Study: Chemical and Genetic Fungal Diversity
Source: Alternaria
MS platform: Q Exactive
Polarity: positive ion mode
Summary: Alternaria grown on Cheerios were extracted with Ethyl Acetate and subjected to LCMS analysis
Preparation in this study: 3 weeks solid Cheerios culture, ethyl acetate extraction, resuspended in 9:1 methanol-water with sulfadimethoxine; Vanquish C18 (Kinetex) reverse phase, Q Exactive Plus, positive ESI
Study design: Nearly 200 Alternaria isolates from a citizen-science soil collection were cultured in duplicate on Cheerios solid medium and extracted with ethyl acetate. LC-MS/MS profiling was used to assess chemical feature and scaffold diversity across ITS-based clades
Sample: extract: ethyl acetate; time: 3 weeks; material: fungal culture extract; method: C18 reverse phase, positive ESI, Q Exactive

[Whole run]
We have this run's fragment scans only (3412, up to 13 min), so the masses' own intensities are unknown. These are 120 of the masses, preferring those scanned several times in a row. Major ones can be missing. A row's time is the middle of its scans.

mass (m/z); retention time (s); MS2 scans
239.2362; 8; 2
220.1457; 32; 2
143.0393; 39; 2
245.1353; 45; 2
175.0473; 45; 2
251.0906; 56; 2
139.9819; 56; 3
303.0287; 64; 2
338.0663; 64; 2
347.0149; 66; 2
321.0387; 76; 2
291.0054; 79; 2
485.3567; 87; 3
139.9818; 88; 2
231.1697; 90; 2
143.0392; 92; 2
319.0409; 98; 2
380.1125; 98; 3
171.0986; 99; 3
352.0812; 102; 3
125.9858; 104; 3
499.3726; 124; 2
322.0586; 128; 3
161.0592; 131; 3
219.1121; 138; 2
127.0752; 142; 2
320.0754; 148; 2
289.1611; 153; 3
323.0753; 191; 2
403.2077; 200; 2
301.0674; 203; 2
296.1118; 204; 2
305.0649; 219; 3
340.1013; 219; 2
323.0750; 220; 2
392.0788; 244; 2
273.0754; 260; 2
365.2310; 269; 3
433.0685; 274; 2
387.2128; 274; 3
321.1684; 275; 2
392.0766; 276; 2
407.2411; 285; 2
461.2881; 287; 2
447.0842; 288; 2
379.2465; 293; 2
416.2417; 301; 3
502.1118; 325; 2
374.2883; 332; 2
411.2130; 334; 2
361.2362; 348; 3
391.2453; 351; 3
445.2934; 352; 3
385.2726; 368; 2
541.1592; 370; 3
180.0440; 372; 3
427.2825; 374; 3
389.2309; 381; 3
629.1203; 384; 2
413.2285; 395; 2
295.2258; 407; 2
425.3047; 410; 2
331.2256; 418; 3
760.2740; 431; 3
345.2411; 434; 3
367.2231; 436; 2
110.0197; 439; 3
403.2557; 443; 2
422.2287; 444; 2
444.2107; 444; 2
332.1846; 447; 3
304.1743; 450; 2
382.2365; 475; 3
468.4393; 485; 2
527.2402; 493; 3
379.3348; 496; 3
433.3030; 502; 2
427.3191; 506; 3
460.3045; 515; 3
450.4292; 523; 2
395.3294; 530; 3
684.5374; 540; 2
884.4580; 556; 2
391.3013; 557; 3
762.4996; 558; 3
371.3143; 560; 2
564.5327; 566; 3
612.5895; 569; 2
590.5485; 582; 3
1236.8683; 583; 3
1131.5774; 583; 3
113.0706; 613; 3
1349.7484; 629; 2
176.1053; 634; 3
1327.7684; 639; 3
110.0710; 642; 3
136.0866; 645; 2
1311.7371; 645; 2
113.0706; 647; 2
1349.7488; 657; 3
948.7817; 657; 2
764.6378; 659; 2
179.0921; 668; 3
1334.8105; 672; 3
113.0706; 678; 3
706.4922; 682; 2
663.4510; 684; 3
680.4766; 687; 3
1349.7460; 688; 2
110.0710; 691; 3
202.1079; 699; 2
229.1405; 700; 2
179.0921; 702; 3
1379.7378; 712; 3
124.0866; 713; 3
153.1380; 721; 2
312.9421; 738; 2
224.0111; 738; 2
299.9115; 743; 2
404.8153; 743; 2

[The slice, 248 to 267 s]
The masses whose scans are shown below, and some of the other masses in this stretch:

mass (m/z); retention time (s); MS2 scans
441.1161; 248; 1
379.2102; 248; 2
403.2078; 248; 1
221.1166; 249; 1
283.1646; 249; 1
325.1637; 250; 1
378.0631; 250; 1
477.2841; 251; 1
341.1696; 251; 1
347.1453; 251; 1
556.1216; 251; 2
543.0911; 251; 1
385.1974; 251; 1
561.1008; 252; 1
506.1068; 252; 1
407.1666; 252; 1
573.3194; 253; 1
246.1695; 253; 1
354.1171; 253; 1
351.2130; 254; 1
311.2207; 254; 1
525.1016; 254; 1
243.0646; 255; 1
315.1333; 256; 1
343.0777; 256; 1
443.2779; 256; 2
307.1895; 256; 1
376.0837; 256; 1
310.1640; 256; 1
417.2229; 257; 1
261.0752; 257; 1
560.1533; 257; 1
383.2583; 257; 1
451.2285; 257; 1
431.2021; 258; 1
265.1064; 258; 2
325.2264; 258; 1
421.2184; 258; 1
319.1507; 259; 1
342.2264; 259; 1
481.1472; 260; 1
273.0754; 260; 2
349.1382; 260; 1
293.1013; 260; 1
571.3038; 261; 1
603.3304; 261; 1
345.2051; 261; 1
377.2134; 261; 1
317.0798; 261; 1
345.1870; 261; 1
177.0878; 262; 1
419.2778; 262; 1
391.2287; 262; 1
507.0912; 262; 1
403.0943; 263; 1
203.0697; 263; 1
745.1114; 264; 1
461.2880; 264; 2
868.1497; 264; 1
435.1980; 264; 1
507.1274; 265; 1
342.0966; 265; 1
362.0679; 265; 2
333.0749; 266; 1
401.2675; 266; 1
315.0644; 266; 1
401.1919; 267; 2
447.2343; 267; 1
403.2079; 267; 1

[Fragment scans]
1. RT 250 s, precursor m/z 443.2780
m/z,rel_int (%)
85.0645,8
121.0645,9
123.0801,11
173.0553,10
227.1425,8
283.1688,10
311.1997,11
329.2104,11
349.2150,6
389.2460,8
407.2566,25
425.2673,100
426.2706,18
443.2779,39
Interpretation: Ion formula C27H39O5+; adduct and structure open. Confidence 1.00.
Assigned peaks: 85.0645 = C5H9O+; 121.0645 = C8H9O+; 123.0801 = C8H11O+; 227.1425 = C16H19O+; 283.1688 = C19H23O2+; 311.1997 = C21H27O2+; 329.2104 = C21H29O3+; 349.2150 = C24H29O2+; 389.2460 = C27H33O2+ (3 H2O lost); 407.2566 = C27H35O3+ (2 H2O lost); 425.2673 = C27H37O4+ (H2O lost); 443.2779 = C27H39O5+ precursor

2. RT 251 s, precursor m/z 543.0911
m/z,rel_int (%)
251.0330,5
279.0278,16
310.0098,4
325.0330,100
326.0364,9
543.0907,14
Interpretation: Ranked ion formulas (unconfirmed): C29H19O11+, score 0.87. Top candidate: [M+H]+ of C29H18O11. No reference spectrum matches.

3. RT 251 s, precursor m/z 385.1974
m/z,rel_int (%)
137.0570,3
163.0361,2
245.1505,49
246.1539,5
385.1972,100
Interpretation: Likely formula C21H30O5 ([M+Na]+, ion C21H30NaO5+). Confidence 0.70.
Ranked candidates for C21H30O5 [M+Na]+: Talarolutin A, CC1CC(=O)C2=C(O1)OC1(C)CCC3C(C)(C)C(O)CC(=O)C3(C)C1C2 (0.06); CC1CC(=O)C2=C(O1)OC1(C)CCC3(O)C(C)(C)CCC(=O)C3(C)C1C2 (0.04); none of these (0.90)
Assigned peaks: 137.0570 = C6H10NaO2+; 163.0361 = C7H8NaO3+; 245.1505 = C14H22NaO2+; 385.1972 = C21H30NaO5+ precursor

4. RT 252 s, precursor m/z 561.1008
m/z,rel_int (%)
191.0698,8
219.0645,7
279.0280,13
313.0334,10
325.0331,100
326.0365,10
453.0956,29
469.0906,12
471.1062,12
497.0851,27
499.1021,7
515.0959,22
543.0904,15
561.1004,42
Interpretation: Likely formula C29H20O12 ([M+H]+, ion C29H21O12+). Confidence 0.98.
Ranked candidates for C29H20O12 [M+H]+: Verrulactone E, COc1cc(O)c2c(c1)C1=CC(=O)C3(O)c4c(OC)cc(O)c5c(=O)oc6cc(O)c(O)c(c6c45)C3C1(C)OC2=O (0.16); Alternarlactone B, COc1cc(O)c2c(c1)C1=CC(=O)C3(O)Oc4c(O)cc5oc(=O)c6c(O)cc(OC)cc6c5c4C3C1(C)OC2=O (0.16); none of these (0.68)
Assigned peaks: 191.0698 = C11H11O3+; 219.0645 = C12H11O4+; 313.0334 = C16H9O7+; 325.0331 = C17H9O7+; 453.0956 = C27H17O7+; 469.0906 = C27H17O8+ (C2H4O4 lost); 471.1062 = C27H19O8+ (C2H2O4 lost); 497.0851 = C28H17O9+ (CH2O2 + H2O lost); 499.1021 = C28H19O9+ (CH2O3 lost); 515.0959 = C28H19O10+ (CH2O2 lost); 543.0904 = C29H19O11+ (H2O lost); 561.1004 = C29H21O12+ precursor

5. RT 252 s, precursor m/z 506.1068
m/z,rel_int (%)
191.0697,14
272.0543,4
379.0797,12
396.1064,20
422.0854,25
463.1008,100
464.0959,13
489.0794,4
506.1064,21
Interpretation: Precursor ion composition C26H20NO10+; no structure assigned.
Assigned peaks: 191.0697 = C11H11O3+; 272.0543 = C14H10NO5+; 379.0797 = C21H15O7+; 422.0854 = C22H16NO8+ (C4H4O2 lost); 463.1008 = C25H19O9+ (HNCO lost); 464.0959 = C24H18NO9+ (C2H2O lost); 489.0794 = C26H17O10+ (NH3 lost); 506.1064 = C26H20NO10+ precursor

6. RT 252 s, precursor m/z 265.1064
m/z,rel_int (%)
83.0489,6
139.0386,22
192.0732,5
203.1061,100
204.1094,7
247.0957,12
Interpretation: Ion formula C14H17O5+; adduct and structure open. Confidence 1.00.
Assigned peaks: 83.0489 = C5H7O+; 139.0386 = C7H7O3+; 203.1061 = C13H15O2+ (CH2O3 lost); 247.0957 = C14H15O4+ (H2O lost)

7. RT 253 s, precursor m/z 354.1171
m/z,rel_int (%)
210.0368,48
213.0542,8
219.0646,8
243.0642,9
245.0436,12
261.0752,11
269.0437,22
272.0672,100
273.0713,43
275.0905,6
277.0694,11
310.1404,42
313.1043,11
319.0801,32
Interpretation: Likely formula C16H16O8 ([M+NH4]+, ion C16H20NO8+). Confidence 0.97.
Assigned peaks: 213.0542 = C13H9O3+; 219.0646 = C12H11O4+; 243.0642 = C14H11O4+; 245.0436 = C13H9O5+; 261.0752 = C14H13O5+ (C2H7NO3 lost); 269.0437 = C15H9O5+; 272.0672 = C15H12O5+•; 275.0905 = C15H15O5+ (CH5NO3 lost); 277.0694 = C14H13O6+ (C2H7NO2 lost); 319.0801 = C16H15O7+ (H2O + NH3 lost)

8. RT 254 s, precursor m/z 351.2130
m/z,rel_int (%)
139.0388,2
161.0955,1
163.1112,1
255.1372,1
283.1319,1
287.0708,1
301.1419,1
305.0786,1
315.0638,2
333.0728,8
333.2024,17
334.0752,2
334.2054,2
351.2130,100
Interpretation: Likely formula C18H32O5 ([M+Na]+, ion C18H32NaO5+). Confidence 0.79.
Assigned peaks: 139.0388 = C7H7O3+; 161.0955 = C11H13O+; 163.1112 = C11H15O+; 333.2024 = C18H30NaO4+ (H2O lost); 351.2130 = C18H32NaO5+ precursor

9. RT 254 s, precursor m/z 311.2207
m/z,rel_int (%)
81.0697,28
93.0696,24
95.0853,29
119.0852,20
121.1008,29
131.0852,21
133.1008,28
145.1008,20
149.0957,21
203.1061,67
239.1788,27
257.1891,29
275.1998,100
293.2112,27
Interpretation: Ion formula C18H31O4+; adduct and structure open. Confidence 1.00.
Assigned peaks: 81.0697 = C6H9+; 93.0696 = C7H9+; 95.0853 = C7H11+; 119.0852 = C9H11+; 121.1008 = C9H13+; 131.0852 = C10H11+; 133.1008 = C10H13+; 145.1008 = C11H13+; 149.0957 = C10H13O+; 239.1788 = C18H23+; 257.1891 = C18H25O+ (3 H2O lost); 275.1998 = C18H27O2+ (2 H2O lost); 293.2112 = C18H29O3+ (H2O lost)

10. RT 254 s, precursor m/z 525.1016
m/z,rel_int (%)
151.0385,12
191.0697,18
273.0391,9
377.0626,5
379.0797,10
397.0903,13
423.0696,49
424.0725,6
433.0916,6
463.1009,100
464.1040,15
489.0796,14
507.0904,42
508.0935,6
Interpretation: Likely formula C26H20O12 ([M+H]+, ion C26H21O12+). Confidence 0.79.
Assigned peaks: 151.0385 = C8H7O3+; 191.0697 = C11H11O3+; 273.0391 = C14H9O6+; 379.0797 = C21H15O7+; 397.0903 = C21H17O8+; 423.0696 = C22H15O9+; 433.0916 = C24H17O8+ (C2H4O4 lost); 463.1009 = C25H19O9+ (CH2O3 lost); 489.0796 = C26H17O10+ (2 H2O lost); 507.0904 = C26H19O11+ (H2O lost)

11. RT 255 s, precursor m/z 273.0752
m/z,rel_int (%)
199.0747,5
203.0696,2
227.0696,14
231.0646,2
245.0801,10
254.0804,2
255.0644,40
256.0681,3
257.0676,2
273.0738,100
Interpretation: Ion formula C15H13O5+; adduct and structure open. Confidence 1.00.
Assigned peaks: 199.0747 = C13H11O2+ (C2H2O3 lost); 203.0696 = C12H11O3+ (C3H2O2 lost); 227.0696 = C14H11O3+ (CH2O2 lost); 231.0646 = C13H11O4+ (C2H2O lost); 245.0801 = C14H13O4+ (CO lost); 255.0644 = C15H11O4+ (H2O lost); 273.0738 = C15H13O5+ precursor

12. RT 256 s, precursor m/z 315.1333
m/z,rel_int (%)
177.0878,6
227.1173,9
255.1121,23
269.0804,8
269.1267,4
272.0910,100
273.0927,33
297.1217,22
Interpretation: Likely formula C17H18N2O4 ([M+H]+, ion C17H19N2O4+). A better scan would help confirm this. Confidence 0.71.
Assigned peaks: 227.1173 = C14H15N2O+ (C3H4O3 lost); 255.1121 = C15H15N2O2+ (C2H4O2 lost); 269.0804 = C16H13O4+ (CH6N2 lost); 269.1267 = C16H17N2O2+ (CH2O2 lost); 272.0910 = C15H14NO4+ (C2H5N lost); 297.1217 = C17H17N2O3+ (H2O lost)

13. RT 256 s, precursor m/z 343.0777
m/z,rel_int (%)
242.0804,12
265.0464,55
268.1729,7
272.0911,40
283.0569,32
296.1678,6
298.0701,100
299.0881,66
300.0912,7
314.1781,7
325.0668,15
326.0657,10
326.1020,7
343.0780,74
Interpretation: Likely formula C16H16O7 ([M+Na]+, ion C16H16NaO7+). Confidence 0.98.
Assigned peaks: 265.0464 = C14H10NaO4+ (C2H6O3 lost); 283.0569 = C14H12NaO5+ (C2H4O2 lost); 299.0881 = C15H16NaO5+ (CO2 lost); 325.0668 = C16H14NaO6+ (H2O lost); 343.0780 = C16H16NaO7+ precursor

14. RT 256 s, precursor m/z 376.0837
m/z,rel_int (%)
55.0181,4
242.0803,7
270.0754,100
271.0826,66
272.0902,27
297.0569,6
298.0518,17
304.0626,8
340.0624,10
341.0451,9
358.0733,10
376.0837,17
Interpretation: Likely formula C18H17NO6S ([M+H]+, ion C18H18NO6S+). Confidence 0.73.
Assigned peaks: 55.0181 = C3H3O+; 242.0803 = C14H12NO3+; 270.0754 = C15H12NO4+; 271.0826 = C15H13NO4+•; 272.0902 = C15H14NO4+; 297.0569 = C17H13O3S+ (CH5NO3 lost); 298.0518 = C16H12NO3S+ (C2H6O3 lost); 304.0626 = C15H14NO4S+ (C3H4O2 lost); 340.0624 = C18H14NO4S+ (2 H2O lost); 358.0733 = C18H16NO5S+ (H2O lost); 376.0837 = C18H18NO6S+ precursor

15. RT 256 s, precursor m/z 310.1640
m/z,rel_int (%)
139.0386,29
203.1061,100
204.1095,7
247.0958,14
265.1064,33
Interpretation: Likely formula C16H20O5 ([M+NH4]+, ion C16H24NO5+). Confidence 0.86.
Assigned peaks: 139.0386 = C7H7O3+; 203.1061 = C13H15O2+; 247.0958 = C14H15O4+; 265.1064 = C14H17O5+ (C2H7N lost)

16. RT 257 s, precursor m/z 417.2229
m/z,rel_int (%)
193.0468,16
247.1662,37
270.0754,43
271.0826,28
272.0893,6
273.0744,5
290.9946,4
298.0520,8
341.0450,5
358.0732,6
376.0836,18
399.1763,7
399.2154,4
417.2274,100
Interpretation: Formula: undetermined. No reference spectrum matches.

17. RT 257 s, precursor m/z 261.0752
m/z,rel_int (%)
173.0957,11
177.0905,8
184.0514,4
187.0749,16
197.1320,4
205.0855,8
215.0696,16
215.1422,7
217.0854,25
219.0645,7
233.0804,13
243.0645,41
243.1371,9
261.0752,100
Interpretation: Ion formula C14H13O5+; adduct and structure open. Confidence 0.99.
Assigned peaks: 173.0957 = C12H13O+ (C2O4 lost); 177.0905 = C11H13O2+ (C3O3 lost); 187.0749 = C12H11O2+ (C2H2O3 lost); 205.0855 = C12H13O3+ (C2O2 lost); 215.0696 = C13H11O3+ (CH2O2 lost); 217.0854 = C13H13O3+ (CO2 lost); 219.0645 = C12H11O4+ (C2H2O lost); 233.0804 = C13H13O4+ (CO lost); 243.0645 = C14H11O4+ (H2O lost); 261.0752 = C14H13O5+ precursor

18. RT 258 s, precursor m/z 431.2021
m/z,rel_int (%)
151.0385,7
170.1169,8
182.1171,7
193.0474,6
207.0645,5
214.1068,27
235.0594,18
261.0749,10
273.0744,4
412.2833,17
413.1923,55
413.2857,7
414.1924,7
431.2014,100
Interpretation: Best ion formula, uncertain: C22H32NaO7+. Confidence 0.81.
Assigned peaks: 151.0385 = C8H7O3+; 193.0474 = C8H10NaO4+; 207.0645 = C11H11O4+; 235.0594 = C12H11O5+; 261.0749 = C14H13O5+; 413.1923 = C22H30NaO6+ (H2O lost); 431.2014 = C22H32NaO7+ precursor

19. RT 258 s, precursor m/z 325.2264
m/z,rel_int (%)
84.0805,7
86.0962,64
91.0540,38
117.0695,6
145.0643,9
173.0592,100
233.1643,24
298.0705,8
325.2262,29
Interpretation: Ion formula C21H29N2O+; adduct and structure open. Confidence 1.00.
Assigned peaks: 84.0805 = C5H10N+; 86.0962 = C5H12N+; 91.0540 = C7H7+; 117.0695 = C9H9+; 145.0643 = C10H9O+; 233.1643 = C14H21N2O+ (C7H8 lost); 325.2262 = C21H29N2O+ precursor

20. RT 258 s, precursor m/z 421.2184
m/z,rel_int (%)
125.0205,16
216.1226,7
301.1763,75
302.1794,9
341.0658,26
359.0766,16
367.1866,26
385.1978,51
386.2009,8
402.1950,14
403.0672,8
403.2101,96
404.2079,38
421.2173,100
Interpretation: Ion formula C21H34NaO7+; adduct and structure open. A better scan would help confirm this.

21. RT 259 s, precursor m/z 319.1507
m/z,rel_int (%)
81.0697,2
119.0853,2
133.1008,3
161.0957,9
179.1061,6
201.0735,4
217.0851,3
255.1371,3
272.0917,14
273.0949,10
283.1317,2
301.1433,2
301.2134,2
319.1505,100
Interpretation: Ion formula C16H24NaO5+; adduct and structure open. May be an in-source fragment. Confidence 0.97.
Assigned peaks: 81.0697 = C6H9+; 119.0853 = C9H11+; 133.1008 = C10H13+; 161.0957 = C11H13O+; 179.1061 = C11H15O2+; 201.0735 = C7H14NaO5+; 217.0851 = C13H13O3+; 319.1505 = C16H24NaO5+ precursor

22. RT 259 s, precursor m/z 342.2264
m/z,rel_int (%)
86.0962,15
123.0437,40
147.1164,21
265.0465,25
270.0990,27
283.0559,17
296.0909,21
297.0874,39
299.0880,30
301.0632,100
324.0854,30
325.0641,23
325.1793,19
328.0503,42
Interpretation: Ion formula C18H32NO5+; adduct and structure open. A better scan would help confirm this. Some main peaks are unassigned, so the spectrum may be mixed.

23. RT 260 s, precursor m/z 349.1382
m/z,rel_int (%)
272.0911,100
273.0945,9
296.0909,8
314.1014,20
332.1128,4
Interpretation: Best ion formula, uncertain: C17H21N2O6+. Confidence 0.68.
Assigned peaks: 272.0911 = C15H14NO4+ (C2H7NO2 lost); 296.0909 = C17H14NO4+ (2 H2O + NH3 lost); 314.1014 = C17H16NO5+ (H2O + NH3 lost); 332.1128 = C17H18NO6+ (NH3 lost)

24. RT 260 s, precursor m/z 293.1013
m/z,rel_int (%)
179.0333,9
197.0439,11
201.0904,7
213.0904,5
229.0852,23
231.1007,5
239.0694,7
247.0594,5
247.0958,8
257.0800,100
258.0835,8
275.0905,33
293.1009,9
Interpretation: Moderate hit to Altenuene, COc1cc(O)c2c(c1)C1=CC(O)C(O)CC1(C)OC2=O; C15H16O6 as [M+H]+. The formula is firmer than the structure.
Assigned peaks: 179.0333 = C9H7O4+; 201.0904 = C13H13O2+ (C2H4O4 lost); 213.0904 = C14H13O2+ (CH4O4 lost); 229.0852 = C14H13O3+ (CH2O2 + H2O lost); 231.1007 = C14H15O3+ (CH2O3 lost); 239.0694 = C15H11O3+ (3 H2O lost); 247.0958 = C14H15O4+ (CH2O2 lost); 257.0800 = C15H13O4+ (2 H2O lost); 275.0905 = C15H15O5+ (H2O lost); 293.1009 = C15H17O6+ precursor

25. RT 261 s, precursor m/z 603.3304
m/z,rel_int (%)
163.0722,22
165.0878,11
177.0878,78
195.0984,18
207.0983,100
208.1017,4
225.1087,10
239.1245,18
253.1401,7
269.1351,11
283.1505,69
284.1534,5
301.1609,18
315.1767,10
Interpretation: Formula: undetermined. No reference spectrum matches.

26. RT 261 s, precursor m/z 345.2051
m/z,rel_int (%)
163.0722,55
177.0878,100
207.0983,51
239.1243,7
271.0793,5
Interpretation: Ion formula C21H29O4+; adduct and structure open. A better scan would help confirm this. Some main peaks are unassigned, so the spectrum may be mixed.

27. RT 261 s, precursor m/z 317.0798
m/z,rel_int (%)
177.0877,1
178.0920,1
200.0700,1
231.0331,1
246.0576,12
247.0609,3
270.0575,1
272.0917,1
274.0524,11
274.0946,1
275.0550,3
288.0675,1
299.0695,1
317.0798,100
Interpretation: Best ion formula, uncertain: C20H13O4+. Another ion of the same compound would help confirm this.

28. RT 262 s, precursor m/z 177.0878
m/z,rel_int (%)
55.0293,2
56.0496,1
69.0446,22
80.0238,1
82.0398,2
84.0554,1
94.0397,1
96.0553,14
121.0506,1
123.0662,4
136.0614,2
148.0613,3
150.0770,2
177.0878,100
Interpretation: Likely formula C7H8N6 ([M+H]+, ion C7H9N6+). Confidence 0.75.
Assigned peaks: 55.0293 = C2H3N2+; 56.0496 = C3H6N+; 69.0446 = C3H5N2+; 80.0238 = C3H2N3+ (C4H7N3 lost); 82.0398 = C3H4N3+ (C4H5N3 lost); 84.0554 = C3H6N3+ (C4H3N3 lost); 94.0397 = C4H4N3+ (C3H5N3 lost); 96.0553 = C4H6N3+ (C3H3N3 lost); 121.0506 = C5H5N4+ (C2H4N2 lost); 123.0662 = C5H7N4+ (C2H2N2 lost); 136.0614 = C5H6N5+ (C2H3N lost); 148.0613 = C6H6N5+ (CH3N lost); 150.0770 = C6H8N5+ (HCN lost); 177.0878 = C7H9N6+ precursor

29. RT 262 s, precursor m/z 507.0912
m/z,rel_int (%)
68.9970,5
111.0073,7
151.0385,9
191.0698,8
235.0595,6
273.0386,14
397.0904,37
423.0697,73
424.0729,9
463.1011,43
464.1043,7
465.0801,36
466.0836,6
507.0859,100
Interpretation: Losses from the precursor: C2H2O to 465.0801, CO2 to 463.1011. Ranked ion formulas (unconfirmed): C26H19O11+, score 0.86; C18H25N2O11P2+, score 0.12. If C26H19O11+: fragment formulas: 465.0801 C24H17O10+, 463.1011 C25H19O9+, 423.0697 C22H15O9+, 273.0386 C14H9O6+, 235.0595 C12H11O5+, 191.0698 C11H11O3+, 151.0385 C8H7O3+, 111.0073 C5H3O3+, 68.9970 C3HO2+. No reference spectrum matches.

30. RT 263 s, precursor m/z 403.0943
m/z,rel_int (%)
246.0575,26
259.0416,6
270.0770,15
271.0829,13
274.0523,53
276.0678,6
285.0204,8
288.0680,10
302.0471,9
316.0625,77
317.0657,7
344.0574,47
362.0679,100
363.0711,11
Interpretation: Probably not a sample metabolite as such: iron adduct ion, FeC18H23N2O5+. Confidence 0.60.

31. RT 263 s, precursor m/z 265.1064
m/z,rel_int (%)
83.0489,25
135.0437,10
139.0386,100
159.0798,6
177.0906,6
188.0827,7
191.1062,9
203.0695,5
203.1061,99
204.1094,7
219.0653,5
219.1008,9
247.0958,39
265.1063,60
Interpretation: Likely formula C14H16O5 ([M+H]+, ion C14H17O5+). Confidence 0.99.
Ranked candidates for C14H16O5 [M+H]+: Infectopyrone, COc1cc(C(C)=CC(C)=CC(=O)O)oc(=O)c1C (0.24); COc1cc(C(C)C2OC(=O)C=C2C)oc(=O)c1C (0.09); none of these (0.67)
Assigned peaks: 83.0489 = C5H7O+; 135.0437 = C8H7O2+; 139.0386 = C7H7O3+; 159.0798 = C11H11O+; 177.0906 = C11H13O2+ (C3H4O3 lost); 191.1062 = C12H15O2+ (C2H2O3 lost); 203.0695 = C12H11O3+ (C2H6O2 lost); 203.1061 = C13H15O2+ (CH2O3 lost); 219.0653 = C12H11O4+ (C2H6O lost); 219.1008 = C13H15O3+ (CH2O2 lost); 247.0958 = C14H15O4+ (H2O lost); 265.1063 = C14H17O5+ precursor

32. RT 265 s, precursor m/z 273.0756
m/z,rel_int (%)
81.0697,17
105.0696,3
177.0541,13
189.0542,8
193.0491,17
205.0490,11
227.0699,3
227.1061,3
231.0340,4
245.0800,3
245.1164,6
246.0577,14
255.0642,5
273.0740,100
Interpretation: Likely formula C15H12O5 ([M+H]+, ion C15H13O5+). Confidence 0.93.
Assigned peaks: 105.0696 = C8H9+; 177.0541 = C10H9O3+ (C5H4O2 lost); 189.0542 = C11H9O3+ (C4H4O2 lost); 193.0491 = C10H9O4+ (C5H4O lost); 205.0490 = C11H9O4+ (C4H4O lost); 227.0699 = C14H11O3+ (CH2O2 lost); 245.0800 = C14H13O4+ (CO lost); 255.0642 = C15H11O4+ (H2O lost); 273.0740 = C15H13O5+ precursor

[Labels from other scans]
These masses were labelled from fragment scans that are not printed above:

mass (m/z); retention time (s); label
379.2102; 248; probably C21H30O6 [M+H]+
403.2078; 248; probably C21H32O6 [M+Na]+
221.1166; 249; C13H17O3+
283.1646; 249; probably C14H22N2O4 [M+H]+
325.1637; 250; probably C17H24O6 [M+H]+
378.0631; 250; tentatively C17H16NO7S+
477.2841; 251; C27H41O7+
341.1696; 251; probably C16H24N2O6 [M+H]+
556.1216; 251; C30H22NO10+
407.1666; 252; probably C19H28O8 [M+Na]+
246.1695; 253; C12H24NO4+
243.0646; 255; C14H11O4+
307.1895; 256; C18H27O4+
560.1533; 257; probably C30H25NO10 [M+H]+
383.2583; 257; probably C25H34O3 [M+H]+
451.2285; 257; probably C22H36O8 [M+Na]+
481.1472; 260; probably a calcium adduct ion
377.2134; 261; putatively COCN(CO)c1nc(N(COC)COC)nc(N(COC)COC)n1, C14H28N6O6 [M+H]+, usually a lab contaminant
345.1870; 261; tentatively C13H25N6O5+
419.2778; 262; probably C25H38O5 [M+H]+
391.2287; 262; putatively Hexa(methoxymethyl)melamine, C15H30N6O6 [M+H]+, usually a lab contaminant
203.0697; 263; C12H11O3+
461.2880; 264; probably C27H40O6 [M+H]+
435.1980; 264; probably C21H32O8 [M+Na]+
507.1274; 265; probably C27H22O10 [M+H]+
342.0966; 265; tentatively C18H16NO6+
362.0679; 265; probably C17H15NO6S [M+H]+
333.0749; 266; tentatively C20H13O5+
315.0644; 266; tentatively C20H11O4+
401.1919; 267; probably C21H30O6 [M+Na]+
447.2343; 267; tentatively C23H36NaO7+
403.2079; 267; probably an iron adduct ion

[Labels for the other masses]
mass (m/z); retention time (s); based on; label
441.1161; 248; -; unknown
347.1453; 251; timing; probably [M+Na]+ of the molecule that gives 325.1637 (C17H24O6)
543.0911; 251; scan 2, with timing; probably [M+H-H2O]+ of the molecule that gives 561.1008 (C29H20O12)
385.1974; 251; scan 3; probably C21H30O5 [M+Na]+
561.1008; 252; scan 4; probably C29H20O12 [M+H]+
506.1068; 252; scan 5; C26H20NO10+
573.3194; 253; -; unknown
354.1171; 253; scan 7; probably C16H16O8 [M+NH4]+
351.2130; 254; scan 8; probably C18H32O5 [M+Na]+
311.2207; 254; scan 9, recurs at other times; C18H31O4+ (perhaps background, or a peak's tail)
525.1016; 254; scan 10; probably C26H20O12 [M+H]+
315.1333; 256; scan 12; probably C17H18N2O4 [M+H]+
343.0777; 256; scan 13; probably C16H16O7 [M+Na]+
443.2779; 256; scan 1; C27H39O5+
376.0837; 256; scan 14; probably C18H17NO6S [M+H]+
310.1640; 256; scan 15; probably C16H20O5 [M+NH4]+
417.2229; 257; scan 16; unknown
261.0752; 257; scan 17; C14H13O5+
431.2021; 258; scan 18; tentatively C22H32NaO7+
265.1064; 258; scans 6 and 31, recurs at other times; probably C14H16O5 [M+H]+ (perhaps background, or a peak's tail)
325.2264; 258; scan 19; C21H29N2O+
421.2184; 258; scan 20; probably C21H34NaO7+
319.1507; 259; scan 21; probably C16H24NaO5+
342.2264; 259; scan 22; probably C18H32NO5+ (the spectrum may be mixed)
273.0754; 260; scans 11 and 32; probably C15H12O5 [M+H]+
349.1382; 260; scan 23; tentatively C17H21N2O6+
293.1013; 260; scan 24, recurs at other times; tentatively Altenuene or an isomer, C15H16O6 [M+H]+ (perhaps background, or a peak's tail)
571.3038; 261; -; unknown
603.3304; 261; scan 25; unknown
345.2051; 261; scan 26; probably C21H29O4+ (the spectrum may be mixed)
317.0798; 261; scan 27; tentatively C20H13O4+
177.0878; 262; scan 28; probably C7H8N6 [M+H]+
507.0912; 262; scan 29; unknown
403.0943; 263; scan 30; probably an iron adduct ion
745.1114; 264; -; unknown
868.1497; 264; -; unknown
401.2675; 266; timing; probably [M+H-H2O]+ of the molecule that gives 419.2778 (C25H38O5)

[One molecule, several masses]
- At 250 s, 2 masses probably come from one molecule, C17H24O6: 325.1637 [M+H]+ and 347.1453 [M+Na]+.
- At 252 s, 2 masses probably come from one molecule, C29H20O12: 561.1008 [M+H]+ and 543.0911 [M+H-H2O]+.
- At 262 s, 2 masses probably come from one molecule, C25H38O5: 419.2778 [M+H]+ and 401.2675 [M+H-H2O]+.